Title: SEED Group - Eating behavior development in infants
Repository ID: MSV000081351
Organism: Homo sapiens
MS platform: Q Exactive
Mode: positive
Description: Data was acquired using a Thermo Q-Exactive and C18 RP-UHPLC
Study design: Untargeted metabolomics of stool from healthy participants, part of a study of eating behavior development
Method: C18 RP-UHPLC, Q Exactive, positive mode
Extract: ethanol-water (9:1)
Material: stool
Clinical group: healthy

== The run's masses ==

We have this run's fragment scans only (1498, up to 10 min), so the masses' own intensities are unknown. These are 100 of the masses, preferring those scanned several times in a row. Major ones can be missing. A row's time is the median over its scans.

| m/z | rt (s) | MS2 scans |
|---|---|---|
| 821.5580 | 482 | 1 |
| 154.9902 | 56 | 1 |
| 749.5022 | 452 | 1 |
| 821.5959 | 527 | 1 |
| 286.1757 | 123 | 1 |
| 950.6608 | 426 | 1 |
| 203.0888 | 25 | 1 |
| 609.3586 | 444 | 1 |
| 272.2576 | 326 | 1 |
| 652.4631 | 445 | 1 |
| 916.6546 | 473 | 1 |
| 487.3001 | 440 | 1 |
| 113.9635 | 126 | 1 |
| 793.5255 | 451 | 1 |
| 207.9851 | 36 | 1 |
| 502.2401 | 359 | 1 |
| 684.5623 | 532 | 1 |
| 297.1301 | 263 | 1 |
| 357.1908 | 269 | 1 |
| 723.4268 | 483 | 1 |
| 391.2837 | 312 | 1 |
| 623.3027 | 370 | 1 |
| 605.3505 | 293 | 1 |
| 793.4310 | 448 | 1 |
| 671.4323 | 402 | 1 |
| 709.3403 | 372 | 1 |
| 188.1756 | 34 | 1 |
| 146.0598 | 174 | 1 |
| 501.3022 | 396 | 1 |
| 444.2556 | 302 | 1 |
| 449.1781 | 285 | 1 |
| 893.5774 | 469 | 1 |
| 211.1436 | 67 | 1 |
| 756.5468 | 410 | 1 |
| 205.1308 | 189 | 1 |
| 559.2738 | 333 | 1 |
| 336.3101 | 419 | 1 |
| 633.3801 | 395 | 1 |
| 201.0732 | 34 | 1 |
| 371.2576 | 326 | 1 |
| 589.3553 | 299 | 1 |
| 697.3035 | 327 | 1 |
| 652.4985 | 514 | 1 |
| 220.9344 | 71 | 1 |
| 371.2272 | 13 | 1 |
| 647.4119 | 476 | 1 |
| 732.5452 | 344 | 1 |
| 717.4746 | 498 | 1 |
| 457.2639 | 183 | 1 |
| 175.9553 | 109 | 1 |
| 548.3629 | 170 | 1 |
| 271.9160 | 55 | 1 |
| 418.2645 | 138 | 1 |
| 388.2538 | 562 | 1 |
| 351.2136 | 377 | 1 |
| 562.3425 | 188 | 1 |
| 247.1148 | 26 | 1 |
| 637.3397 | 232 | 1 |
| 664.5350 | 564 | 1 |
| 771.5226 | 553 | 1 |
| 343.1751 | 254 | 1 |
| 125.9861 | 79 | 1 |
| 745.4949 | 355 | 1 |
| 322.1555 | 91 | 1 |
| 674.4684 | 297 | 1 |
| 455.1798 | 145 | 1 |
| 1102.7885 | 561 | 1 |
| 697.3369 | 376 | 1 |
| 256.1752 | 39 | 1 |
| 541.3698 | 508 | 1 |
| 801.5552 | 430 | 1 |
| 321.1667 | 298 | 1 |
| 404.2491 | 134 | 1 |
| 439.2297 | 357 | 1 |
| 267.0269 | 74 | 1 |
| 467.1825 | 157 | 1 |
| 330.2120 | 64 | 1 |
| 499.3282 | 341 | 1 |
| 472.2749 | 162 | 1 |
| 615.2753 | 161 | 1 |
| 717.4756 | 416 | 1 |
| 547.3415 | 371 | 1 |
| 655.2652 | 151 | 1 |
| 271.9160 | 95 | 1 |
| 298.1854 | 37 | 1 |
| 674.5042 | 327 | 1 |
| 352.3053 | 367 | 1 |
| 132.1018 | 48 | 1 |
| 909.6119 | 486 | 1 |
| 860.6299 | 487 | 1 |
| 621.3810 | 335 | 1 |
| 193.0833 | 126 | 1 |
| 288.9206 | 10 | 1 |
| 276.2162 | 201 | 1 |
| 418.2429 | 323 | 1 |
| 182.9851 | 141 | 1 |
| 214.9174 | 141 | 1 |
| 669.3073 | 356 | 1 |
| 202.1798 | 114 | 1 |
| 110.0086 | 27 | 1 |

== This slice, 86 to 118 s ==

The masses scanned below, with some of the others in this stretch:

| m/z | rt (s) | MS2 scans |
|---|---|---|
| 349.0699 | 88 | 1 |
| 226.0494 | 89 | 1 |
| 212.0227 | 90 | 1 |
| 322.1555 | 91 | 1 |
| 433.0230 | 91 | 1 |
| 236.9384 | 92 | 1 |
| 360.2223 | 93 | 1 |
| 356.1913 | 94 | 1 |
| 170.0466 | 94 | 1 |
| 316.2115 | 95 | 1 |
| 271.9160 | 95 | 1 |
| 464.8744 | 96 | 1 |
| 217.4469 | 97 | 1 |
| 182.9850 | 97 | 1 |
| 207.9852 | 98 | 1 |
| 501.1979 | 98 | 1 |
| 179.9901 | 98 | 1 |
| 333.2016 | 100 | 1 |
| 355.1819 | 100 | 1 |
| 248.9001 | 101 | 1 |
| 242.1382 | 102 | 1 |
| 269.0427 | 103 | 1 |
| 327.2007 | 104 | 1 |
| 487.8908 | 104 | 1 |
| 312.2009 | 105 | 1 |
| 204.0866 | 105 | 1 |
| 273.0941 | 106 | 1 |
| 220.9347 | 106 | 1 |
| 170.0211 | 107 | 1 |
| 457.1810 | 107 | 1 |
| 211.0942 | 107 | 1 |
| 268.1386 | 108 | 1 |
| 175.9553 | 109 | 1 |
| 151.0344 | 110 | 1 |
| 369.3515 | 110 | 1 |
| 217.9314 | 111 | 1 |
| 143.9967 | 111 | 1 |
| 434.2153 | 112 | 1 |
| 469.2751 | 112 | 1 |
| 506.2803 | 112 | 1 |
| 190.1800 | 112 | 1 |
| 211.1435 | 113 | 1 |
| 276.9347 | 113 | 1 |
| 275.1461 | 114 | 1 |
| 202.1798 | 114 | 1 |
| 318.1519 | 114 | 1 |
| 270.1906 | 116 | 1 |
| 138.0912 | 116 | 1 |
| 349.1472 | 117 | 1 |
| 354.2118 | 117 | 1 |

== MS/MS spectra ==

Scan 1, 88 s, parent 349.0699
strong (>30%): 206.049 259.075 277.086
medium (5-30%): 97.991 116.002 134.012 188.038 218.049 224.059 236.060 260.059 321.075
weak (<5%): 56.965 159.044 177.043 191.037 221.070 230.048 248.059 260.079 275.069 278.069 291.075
Likely calcium adduct ion: CaC14H17N2O6+.

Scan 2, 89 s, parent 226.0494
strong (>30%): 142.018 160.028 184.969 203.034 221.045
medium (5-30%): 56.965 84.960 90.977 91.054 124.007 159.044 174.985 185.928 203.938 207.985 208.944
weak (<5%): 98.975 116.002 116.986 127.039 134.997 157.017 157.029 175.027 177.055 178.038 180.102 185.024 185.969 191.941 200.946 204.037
Likely calcium adduct ion: CaC7H12N3O3+.

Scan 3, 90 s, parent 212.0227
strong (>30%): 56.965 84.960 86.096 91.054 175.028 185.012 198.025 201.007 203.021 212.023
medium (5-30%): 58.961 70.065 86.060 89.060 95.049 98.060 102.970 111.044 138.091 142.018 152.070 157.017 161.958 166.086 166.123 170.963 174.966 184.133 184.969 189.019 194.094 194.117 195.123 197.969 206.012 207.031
Likely calcium adduct ion: CaC7H10NO4+.

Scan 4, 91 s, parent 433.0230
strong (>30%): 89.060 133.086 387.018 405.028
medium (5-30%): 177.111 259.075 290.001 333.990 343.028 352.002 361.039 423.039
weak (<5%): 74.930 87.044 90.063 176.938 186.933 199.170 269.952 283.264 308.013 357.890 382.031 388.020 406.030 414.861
Precursor loses CO to 405.028, CH2O2 to 387.018. By mass alone: 89.060 C4H9O2+. Often a marker: 89.060 (polyethylene glycol unit); isomers are possible. Formula candidates: C15H18BrN2O8+ 0.23.

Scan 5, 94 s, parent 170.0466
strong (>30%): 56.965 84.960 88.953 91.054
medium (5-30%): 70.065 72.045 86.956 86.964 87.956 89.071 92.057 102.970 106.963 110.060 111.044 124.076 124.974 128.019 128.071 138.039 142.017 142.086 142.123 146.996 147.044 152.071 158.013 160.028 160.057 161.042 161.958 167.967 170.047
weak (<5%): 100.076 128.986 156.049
By mass alone: 91.054 C7H7+, 72.045 C3H6NO+. Often a marker: 91.054 (benzyl or tropylium); isomers are possible.

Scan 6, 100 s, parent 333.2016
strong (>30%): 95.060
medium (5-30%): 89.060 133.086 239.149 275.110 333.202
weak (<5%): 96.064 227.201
Ion formula probably C15H29N2O6+. Another ion of the same compound would help confirm this.
Assigned peaks: 333.202: precursor; 239.149: C10H23O6+ loss of C5H6N2; 95.060: C5H7N2+; 89.060: C4H9O2+

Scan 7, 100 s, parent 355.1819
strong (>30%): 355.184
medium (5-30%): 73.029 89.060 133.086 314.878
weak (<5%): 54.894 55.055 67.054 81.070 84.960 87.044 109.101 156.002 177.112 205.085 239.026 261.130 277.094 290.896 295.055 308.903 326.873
By mass alone: 89.060 C4H9O2+, 87.044 C4H7O2+, 81.070 C6H9+, 73.029 C3H5O2+, 55.055 C4H7+. Often a marker: 89.060 (polyethylene glycol unit); isomers are possible.

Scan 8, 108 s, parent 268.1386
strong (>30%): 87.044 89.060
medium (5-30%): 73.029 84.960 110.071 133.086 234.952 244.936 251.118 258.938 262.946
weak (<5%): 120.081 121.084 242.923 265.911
Ion formula probably C10H22NO7+.
Assigned peaks: 89.060: C4H9O2+; 87.044: C4H7O2+; 73.029: C3H5O2+

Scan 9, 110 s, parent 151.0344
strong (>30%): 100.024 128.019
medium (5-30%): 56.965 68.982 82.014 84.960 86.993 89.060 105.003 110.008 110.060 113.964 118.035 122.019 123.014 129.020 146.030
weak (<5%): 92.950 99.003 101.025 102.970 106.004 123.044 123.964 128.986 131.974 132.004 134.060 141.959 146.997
Likely magnesium adduct ion: MgC5H7N2O2+. A better scan would help confirm this.

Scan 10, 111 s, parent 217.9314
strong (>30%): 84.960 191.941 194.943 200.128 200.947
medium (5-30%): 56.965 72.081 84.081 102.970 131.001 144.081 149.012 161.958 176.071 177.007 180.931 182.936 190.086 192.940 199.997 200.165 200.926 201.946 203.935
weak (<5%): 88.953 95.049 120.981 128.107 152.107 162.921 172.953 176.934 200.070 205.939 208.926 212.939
Reads as inorganic or metal-containing ion.

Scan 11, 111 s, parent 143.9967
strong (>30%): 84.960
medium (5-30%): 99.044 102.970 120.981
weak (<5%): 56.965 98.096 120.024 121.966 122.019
Reads as inorganic or metal-containing ion. A better scan would help confirm this.

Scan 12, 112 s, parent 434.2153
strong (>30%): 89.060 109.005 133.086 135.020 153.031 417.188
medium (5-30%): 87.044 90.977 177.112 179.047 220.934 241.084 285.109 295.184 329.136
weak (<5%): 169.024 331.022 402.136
Likely formula C16H33O10P ([M+NH4]+, ion C16H37NO10P+).
Possible structures for C16H33O10P [M+NH4]+ (probability): O=P1(O)CCOCCOCCOCCOCCOCCOCCOCCO1 (in silico): 0.18; not listed: 0.82
Assigned peaks: 417.188: C16H34O10P+ loss of NH3; 329.136: C12H26O8P+; 285.109: C10H22O7P+; 241.084: C8H18O6P+; 179.047: C6H12O4P+; 177.112: C8H17O4+; 153.031: C4H10O4P+; 135.020: C4H8O3P+; 109.005: C2H6O3P+; 89.060: C4H9O2+; 87.044: C4H7O2+

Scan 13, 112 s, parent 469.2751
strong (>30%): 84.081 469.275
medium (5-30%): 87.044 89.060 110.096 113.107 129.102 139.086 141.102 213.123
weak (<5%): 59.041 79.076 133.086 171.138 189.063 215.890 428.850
By mass alone: 171.138 C10H19O2+, 141.102 C7H13N2O+, 113.107 C6H13N2+, 110.096 C7H12N+, 89.060 C4H9O2+, 87.044 C4H7O2+, 84.081 C5H10N+. Often a marker: 89.060 (polyethylene glycol unit), 84.081 (lysine or pipecolate immonium); isomers are possible. Formula candidates: C20H41N2O10+ 0.45.

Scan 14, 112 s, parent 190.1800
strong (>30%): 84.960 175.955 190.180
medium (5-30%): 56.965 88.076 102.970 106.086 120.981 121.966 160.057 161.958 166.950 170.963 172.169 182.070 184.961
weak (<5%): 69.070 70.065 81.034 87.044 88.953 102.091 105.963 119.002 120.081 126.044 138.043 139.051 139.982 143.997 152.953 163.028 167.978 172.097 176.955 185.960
Likely formula C10H20O2 ([M+NH4]+, ion C10H24NO2+). Some main peaks are unassigned, so the spectrum may be mixed.

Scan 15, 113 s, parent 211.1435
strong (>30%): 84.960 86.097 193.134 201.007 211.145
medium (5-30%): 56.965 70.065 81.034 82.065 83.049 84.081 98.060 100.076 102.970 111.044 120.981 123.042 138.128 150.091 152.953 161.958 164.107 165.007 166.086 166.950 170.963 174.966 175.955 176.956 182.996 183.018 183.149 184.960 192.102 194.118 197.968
Ion formula C11H19N2O2+; adduct and structure open.

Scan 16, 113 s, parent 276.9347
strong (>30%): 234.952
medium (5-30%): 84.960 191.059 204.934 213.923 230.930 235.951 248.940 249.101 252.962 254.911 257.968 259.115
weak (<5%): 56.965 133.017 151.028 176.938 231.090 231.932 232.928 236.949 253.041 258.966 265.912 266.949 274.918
Reads as inorganic or metal-containing ion.

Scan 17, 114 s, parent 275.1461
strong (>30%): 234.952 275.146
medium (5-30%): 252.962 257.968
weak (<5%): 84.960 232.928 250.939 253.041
Ion formula C11H24NaO6+; adduct and structure open. Another ion of the same compound would help confirm this.

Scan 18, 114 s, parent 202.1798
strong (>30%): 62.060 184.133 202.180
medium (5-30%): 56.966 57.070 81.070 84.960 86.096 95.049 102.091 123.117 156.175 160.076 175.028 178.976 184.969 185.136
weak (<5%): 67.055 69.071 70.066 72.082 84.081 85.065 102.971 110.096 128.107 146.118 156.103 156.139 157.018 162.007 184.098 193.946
Likely formula C11H23NO2 ([M+H]+, ion C11H24NO2+).

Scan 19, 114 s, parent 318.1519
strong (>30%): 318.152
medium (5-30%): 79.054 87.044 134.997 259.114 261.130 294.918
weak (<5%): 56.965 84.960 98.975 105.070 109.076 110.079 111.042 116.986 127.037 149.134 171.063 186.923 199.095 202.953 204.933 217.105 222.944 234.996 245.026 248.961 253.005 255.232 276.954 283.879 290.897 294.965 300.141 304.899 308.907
Ion formula probably C18H24NO2S+. A better scan would help confirm this.

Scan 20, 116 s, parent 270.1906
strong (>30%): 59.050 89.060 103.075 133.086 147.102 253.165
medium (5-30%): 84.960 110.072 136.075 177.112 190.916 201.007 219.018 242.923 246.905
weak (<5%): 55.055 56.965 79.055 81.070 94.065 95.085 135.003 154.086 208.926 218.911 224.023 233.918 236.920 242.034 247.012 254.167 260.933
2,5,8,11,14-Pentaoxahexadecan-16-ol, COCCOCCOCCOCCOCCO; C11H24O6, [M+NH4]+. No standard was run. Class: Organooxygen compounds.
Possible structures for C11H24O6 [M+NH4]+ (probability): 2,5,8,11,14-Pentaoxahexadecan-16-ol, COCCOCCOCCOCCOCCO: 0.91; not listed: 0.09
Assigned peaks: 253.165: C11H25O6+ loss of NH3; 177.112: C8H17O4+; 154.086: C8H12NO2+; 147.102: C7H15O3+ (piece *CCOCCOCCOC); 103.075: C5H11O2+ (piece *CCOCCOC); 89.060: C4H9O2+; 59.050: C3H7O+

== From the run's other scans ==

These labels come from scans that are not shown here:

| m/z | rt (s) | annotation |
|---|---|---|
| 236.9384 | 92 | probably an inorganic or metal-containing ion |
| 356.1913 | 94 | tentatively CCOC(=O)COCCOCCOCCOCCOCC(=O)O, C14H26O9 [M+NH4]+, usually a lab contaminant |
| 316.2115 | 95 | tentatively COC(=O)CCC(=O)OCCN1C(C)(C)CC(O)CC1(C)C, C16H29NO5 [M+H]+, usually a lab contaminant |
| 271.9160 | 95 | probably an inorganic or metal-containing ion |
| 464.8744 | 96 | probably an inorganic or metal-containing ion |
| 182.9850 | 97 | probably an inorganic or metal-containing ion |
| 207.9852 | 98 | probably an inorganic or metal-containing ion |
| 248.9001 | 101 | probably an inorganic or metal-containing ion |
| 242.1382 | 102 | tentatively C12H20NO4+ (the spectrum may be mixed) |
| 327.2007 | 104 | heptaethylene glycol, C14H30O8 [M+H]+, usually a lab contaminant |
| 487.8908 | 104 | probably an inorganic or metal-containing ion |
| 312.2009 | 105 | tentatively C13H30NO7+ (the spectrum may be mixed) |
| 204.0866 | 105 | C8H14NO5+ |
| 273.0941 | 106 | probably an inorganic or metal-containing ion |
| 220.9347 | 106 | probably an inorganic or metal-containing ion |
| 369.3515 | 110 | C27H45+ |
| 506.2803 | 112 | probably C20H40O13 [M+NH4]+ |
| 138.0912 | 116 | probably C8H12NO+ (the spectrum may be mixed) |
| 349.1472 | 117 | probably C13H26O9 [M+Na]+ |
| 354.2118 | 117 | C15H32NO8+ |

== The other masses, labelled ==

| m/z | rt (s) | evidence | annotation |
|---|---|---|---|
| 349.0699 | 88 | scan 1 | probably a calcium adduct ion |
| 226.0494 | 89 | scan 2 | probably a calcium adduct ion |
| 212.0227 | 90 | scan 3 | probably a calcium adduct ion |
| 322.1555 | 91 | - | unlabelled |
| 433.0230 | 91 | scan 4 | unlabelled |
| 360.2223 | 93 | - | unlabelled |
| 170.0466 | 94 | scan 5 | unlabelled |
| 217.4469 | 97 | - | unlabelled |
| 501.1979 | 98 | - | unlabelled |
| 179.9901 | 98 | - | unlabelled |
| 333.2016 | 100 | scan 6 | tentatively C15H29N2O6+ |
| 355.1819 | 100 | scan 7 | unlabelled |
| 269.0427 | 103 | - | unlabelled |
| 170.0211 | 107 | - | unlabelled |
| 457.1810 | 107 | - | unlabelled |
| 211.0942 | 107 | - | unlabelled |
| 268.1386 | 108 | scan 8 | tentatively C10H22NO7+ |
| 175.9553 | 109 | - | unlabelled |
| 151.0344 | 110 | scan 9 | probably a magnesium adduct ion |
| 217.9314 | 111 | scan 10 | probably an inorganic or metal-containing ion |
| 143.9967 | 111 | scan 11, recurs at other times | probably an inorganic or metal-containing ion (perhaps background, or a peak's tail) |
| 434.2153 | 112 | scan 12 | probably C16H33O10P [M+NH4]+ |
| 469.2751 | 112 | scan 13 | unlabelled |
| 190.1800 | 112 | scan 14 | probably C10H20O2 [M+NH4]+ (the spectrum may be mixed) |
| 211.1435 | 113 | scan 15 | probably C11H19N2O2+ |
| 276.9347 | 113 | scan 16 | probably an inorganic or metal-containing ion |
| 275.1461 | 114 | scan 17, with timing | probably [M+Na]+ of the molecule that gives 270.1906 (2,5,8,11,14-Pentaoxahexadecan-16-ol), usually a lab contaminant |
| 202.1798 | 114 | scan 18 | probably C11H23NO2 [M+H]+ |
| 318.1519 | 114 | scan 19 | tentatively C18H24NO2S+ |
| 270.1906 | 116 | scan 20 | 2,5,8,11,14-Pentaoxahexadecan-16-ol, C11H24O6 [M+NH4]+, usually a lab contaminant |

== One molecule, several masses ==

- At 116 s, 2 masses probably come from one molecule, 2,5,8,11,14-Pentaoxahexadecan-16-ol (C11H24O6), usually a lab contaminant: 270.1906 [M+NH4]+ and 275.1461 [M+Na]+.